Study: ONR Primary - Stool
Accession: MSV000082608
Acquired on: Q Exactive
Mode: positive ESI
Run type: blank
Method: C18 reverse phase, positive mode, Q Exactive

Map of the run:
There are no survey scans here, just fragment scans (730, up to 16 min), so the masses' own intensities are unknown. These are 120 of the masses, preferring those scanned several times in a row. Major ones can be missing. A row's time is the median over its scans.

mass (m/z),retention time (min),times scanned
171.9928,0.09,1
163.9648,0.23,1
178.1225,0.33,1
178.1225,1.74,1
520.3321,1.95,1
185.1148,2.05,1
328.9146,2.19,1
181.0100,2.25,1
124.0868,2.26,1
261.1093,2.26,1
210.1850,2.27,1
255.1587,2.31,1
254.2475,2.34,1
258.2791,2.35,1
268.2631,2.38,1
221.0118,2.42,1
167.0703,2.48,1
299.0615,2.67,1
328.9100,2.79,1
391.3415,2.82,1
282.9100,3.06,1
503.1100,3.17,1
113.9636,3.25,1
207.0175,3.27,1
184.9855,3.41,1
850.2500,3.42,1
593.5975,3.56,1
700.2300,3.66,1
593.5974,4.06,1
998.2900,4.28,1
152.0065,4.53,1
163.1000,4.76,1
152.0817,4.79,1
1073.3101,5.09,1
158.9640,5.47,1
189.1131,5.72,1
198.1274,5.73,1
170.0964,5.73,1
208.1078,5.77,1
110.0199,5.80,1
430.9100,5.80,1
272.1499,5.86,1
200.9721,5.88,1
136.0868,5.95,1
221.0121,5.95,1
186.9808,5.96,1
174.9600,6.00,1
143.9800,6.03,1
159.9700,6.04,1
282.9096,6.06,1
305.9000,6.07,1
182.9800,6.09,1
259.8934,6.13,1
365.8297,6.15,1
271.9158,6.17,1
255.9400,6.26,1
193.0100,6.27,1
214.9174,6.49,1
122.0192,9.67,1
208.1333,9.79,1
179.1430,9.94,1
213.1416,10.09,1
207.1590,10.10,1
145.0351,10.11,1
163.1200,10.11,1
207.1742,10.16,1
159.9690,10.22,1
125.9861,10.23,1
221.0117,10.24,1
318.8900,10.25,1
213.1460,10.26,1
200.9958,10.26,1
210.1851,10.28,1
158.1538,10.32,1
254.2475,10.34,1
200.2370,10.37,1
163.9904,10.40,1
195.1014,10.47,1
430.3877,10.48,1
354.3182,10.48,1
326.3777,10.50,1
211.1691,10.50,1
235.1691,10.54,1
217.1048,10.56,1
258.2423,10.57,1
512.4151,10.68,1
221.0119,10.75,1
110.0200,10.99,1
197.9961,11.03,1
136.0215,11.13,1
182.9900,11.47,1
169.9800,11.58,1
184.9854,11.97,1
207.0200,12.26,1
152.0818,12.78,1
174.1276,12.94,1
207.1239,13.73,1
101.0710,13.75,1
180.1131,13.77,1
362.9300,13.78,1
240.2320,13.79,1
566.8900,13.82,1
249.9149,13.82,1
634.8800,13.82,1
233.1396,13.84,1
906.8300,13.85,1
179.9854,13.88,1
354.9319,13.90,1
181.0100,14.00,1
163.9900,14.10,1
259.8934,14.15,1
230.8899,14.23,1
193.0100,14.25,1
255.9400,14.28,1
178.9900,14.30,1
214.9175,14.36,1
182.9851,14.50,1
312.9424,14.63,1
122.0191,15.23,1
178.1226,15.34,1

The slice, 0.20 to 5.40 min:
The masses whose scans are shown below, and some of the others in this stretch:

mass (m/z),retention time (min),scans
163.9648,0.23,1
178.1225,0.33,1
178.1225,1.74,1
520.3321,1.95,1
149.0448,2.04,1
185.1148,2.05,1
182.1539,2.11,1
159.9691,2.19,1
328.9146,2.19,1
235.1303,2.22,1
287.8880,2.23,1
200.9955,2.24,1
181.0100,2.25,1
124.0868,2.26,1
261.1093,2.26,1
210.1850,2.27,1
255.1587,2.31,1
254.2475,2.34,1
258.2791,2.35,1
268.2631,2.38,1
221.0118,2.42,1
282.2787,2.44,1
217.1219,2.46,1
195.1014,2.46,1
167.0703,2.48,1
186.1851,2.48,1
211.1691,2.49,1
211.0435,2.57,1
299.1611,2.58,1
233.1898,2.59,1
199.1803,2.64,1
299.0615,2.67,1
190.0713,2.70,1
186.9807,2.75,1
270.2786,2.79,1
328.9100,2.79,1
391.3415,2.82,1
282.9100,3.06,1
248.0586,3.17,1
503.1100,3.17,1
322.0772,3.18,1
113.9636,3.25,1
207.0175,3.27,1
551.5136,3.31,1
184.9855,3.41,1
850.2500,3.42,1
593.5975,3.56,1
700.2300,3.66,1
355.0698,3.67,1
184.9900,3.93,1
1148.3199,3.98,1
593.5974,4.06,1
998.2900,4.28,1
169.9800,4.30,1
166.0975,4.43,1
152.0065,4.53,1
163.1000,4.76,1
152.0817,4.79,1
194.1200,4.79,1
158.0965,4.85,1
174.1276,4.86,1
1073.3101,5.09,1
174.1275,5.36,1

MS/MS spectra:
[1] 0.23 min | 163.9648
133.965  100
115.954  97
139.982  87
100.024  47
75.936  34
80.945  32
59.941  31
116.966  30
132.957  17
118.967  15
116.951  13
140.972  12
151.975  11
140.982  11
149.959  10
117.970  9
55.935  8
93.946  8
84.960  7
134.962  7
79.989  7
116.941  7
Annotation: Likely inorganic or metal-containing ion. Confidence 0.65.

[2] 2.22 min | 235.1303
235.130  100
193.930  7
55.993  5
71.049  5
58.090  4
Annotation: Ion formula probably C12H20NaO3+. This ion alone may not settle the call.

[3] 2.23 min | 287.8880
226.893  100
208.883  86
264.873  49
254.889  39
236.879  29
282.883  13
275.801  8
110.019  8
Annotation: Likely inorganic or metal-containing ion. Confidence 0.80.

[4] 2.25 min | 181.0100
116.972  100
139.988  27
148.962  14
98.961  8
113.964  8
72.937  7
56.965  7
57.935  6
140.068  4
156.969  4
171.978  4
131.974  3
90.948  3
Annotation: Likely inorganic or metal-containing ion. Confidence 0.80.

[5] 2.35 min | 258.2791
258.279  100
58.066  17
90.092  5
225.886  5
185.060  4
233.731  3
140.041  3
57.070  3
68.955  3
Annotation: Composition C16H36NO+; not identified further. Confidence 0.95.
Peaks: m/z 258.279 precursor; m/z 90.092 C4H12NO+; m/z 58.066 C3H8N+; m/z 57.070 C4H9+

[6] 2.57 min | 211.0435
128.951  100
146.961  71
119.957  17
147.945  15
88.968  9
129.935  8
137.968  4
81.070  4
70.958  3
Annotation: Likely inorganic or metal-containing ion. Confidence 0.80.

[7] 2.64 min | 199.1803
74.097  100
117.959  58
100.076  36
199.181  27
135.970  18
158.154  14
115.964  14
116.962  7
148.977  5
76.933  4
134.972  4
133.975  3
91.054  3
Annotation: C11H23N2O+; most likely C11H22N2O as [M+H]+. No structure assigned. Confidence 0.77.
Peaks: m/z 199.181 precursor; m/z 158.154 C9H20NO+ loss of C2H3N; m/z 100.076 C5H10NO+ loss of C6H13N; m/z 74.097 C4H12N+
Possible structures for C11H22N2O [M+H]+ (probability): 31% 3-cyclohexyl-1,1-diethylurea, CCN(CC)C(=O)NC1CCCCC1; 69% something else

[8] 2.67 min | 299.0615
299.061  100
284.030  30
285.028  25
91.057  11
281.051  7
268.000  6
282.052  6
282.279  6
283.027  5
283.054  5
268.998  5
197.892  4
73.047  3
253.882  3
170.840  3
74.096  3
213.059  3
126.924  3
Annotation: Ion formula probably C22H7N2+. Possibly formed in the source.

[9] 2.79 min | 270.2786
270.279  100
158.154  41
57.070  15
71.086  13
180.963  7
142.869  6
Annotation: C17H36NO+; most likely C17H35NO as [M+H]+. No structure assigned. Confidence 0.79.
Peaks: m/z 270.279 precursor; m/z 158.154 C9H20NO+; m/z 71.086 C5H11+; m/z 57.070 C4H9+
Possible structures for C17H35NO [M+H]+ (probability): 28% 7-methyl-N-octyloctanamide, CCCCCCCCNC(=O)CCCCCC(C)C; 8% N-octylnonanamide, CCCCCCCCNC(=O)CCCCCCCC; 6% Capsi-amide, CC(=O)NCCCCCCCCCCCCC(C)C; 58% something else

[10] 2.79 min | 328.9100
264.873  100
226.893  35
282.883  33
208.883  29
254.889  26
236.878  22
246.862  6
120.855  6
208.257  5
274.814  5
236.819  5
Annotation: Likely inorganic or metal-containing ion. Confidence 0.80.

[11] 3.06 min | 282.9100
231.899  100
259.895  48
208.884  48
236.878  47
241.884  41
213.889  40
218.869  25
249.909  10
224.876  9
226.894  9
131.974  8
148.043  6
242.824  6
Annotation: Likely inorganic or metal-containing ion. Confidence 0.80.

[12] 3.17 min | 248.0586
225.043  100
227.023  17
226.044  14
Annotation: Likely siloxane background ion. Confidence 0.95.

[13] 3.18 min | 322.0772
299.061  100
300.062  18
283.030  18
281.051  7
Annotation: Likely siloxane background ion. Confidence 0.95.

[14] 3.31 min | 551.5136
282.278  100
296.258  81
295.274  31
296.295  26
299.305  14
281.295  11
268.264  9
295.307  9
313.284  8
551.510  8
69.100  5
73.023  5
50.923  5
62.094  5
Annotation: Ion formula probably C34H67N2O3+. A better scan would help confirm this. Confidence 0.82.
Peaks: m/z 551.510 precursor; m/z 313.284 C18H37N2O2+; m/z 299.305 C18H39N2O+; m/z 296.295 C19H38NO+; m/z 296.258 C18H34NO2+; m/z 295.274 C18H35N2O+; m/z 282.278 C18H36NO+; m/z 281.295 C18H37N2+; m/z 268.264 C17H34NO+

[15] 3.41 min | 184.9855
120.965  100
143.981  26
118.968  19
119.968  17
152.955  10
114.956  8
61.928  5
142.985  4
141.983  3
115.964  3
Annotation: Likely inorganic or metal-containing ion. Confidence 0.80.

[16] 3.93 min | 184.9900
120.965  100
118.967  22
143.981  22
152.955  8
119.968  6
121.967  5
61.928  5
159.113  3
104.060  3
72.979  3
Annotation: Likely inorganic or metal-containing ion. Confidence 0.80.

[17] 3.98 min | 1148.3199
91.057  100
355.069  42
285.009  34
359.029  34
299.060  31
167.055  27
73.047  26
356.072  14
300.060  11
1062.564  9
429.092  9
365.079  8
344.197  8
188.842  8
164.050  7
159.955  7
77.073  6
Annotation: Likely siloxane background ion. Confidence 0.95.

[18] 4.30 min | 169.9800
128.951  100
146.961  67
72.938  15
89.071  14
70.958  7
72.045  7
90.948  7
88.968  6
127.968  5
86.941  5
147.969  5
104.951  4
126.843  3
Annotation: Likely inorganic or metal-containing ion. Confidence 0.80.

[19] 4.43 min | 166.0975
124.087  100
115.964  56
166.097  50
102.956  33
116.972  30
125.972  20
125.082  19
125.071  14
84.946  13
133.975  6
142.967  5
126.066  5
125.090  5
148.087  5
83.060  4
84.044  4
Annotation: C8H12N3O+; most likely C8H11N3O as [M+H]+. No structure assigned. Much of the strong signal is not assigned to this ion.

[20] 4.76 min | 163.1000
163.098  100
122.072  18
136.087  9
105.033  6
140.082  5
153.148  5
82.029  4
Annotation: Composition C8H11N4+; not identified further. Confidence 0.91.
Peaks: m/z 163.098 precursor; m/z 136.087 C7H10N3+ loss of HCN; m/z 122.072 C6H8N3+ loss of C2H3N

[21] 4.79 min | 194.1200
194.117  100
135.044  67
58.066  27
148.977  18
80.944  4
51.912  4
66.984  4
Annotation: C11H16NO2+; most likely C11H15NO2 as [M+H]+. No structure assigned. Confidence 0.85.
Peaks: m/z 194.117 precursor; m/z 135.044 C8H7O2+ loss of C3H9N; m/z 58.066 C3H8N+
Possible structures for C11H15NO2 [M+H]+ (probability): 17% Butyl 4-aminobenzoate, CCCCOC(=O)c1ccc(N)cc1; 4% pentyl pyridine-4-carboxylate, CCCCCOC(=O)c1ccncc1; 79% something else

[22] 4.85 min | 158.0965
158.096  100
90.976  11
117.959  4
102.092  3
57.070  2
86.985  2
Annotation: No confident formula. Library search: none.

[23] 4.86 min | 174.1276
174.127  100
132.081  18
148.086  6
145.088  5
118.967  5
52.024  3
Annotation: C12H16N+; most likely C12H15N as [M+H]+. No structure assigned. Confidence 0.91.
Peaks: m/z 174.127 precursor; m/z 145.088 C10H11N+•; m/z 132.081 C9H10N+ loss of C3H6

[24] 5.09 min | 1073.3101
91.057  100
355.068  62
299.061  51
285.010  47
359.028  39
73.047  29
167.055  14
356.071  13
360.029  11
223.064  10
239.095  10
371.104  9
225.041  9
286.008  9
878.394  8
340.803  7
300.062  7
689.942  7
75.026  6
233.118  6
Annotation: Likely siloxane background ion. Confidence 0.95.

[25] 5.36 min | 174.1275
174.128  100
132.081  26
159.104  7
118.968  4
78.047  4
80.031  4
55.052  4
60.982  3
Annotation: C12H16N+; most likely C12H15N as [M+H]+. No structure assigned. Confidence 0.88.
Peaks: m/z 174.128 precursor; m/z 159.104 C11H13N+•; m/z 132.081 C9H10N+ loss of C3H6; m/z 78.047 C6H6+•
Possible structures (probability): 14% 6-(3-methylphenyl)-2,3,4,5-tetrahydropyridine, Cc1cccc(C2=NCCCC2)c1 as [M+H]+; 5% Pentedrone, CCCC(NC)C(=O)c1ccccc1 as [M+H-H2O]+; 4% 2-ethynyl-1,3-dimethyl-4,5,6,7-tetrahydroisoindole, C#Cn1c(C)c2c(c1C)CCCC2 as [M+H]+; 77% something else

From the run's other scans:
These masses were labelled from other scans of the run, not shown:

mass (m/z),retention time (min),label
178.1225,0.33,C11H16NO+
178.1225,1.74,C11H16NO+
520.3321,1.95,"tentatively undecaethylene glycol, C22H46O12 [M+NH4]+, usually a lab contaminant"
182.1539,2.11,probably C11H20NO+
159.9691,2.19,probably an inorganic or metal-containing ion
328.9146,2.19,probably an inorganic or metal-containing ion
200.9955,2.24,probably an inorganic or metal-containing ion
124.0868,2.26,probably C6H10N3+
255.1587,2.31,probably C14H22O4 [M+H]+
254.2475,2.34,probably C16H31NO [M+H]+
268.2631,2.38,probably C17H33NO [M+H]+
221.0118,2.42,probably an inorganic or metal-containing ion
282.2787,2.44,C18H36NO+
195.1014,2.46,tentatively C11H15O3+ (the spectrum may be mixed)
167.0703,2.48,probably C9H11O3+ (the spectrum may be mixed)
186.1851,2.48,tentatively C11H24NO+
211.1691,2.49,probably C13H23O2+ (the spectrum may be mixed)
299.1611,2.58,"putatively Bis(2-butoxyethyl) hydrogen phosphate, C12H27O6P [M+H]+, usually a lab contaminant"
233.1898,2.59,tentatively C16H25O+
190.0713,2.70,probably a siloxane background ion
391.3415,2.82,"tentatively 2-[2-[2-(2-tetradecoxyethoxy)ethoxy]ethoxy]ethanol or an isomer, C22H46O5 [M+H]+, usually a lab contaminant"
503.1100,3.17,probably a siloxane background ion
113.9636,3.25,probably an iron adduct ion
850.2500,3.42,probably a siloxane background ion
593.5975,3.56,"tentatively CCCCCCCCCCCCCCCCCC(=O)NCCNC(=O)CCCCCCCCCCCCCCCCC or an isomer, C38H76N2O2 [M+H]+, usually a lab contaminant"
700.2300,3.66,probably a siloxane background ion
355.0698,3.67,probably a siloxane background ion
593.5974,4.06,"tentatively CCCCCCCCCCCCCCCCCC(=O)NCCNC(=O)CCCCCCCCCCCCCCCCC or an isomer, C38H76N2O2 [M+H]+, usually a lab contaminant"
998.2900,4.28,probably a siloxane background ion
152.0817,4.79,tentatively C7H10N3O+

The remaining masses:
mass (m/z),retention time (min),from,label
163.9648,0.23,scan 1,probably an inorganic or metal-containing ion
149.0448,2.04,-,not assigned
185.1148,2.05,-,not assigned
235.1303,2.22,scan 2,tentatively C12H20NaO3+
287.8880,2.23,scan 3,probably an inorganic or metal-containing ion
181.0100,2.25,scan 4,probably an inorganic or metal-containing ion
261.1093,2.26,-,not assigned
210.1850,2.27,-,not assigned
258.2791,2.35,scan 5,C16H36NO+
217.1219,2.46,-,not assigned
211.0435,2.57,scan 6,probably an inorganic or metal-containing ion
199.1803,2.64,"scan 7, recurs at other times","probably C11H22N2O [M+H]+ (perhaps background, or a peak's tail)"
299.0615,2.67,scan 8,tentatively C22H7N2+
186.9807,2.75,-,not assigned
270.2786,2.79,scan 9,probably C17H35NO [M+H]+
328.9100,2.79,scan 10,probably an inorganic or metal-containing ion
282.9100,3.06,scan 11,probably an inorganic or metal-containing ion
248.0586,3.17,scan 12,probably a siloxane background ion
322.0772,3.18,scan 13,probably a siloxane background ion
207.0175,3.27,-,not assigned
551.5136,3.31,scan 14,tentatively C34H67N2O3+
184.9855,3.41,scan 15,probably an inorganic or metal-containing ion
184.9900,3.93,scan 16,probably an inorganic or metal-containing ion
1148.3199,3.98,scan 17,probably a siloxane background ion
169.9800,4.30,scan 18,probably an inorganic or metal-containing ion
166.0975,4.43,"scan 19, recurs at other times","probably C8H11N3O [M+H]+ (the spectrum may be mixed) (perhaps background, or a peak's tail)"
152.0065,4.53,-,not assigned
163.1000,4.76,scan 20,C8H11N4+
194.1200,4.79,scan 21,probably C11H15NO2 [M+H]+
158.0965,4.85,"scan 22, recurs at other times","not assigned (perhaps background, or a peak's tail)"
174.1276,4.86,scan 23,probably C12H15N [M+H]+
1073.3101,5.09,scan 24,probably a siloxane background ion
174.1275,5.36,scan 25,probably C12H15N [M+H]+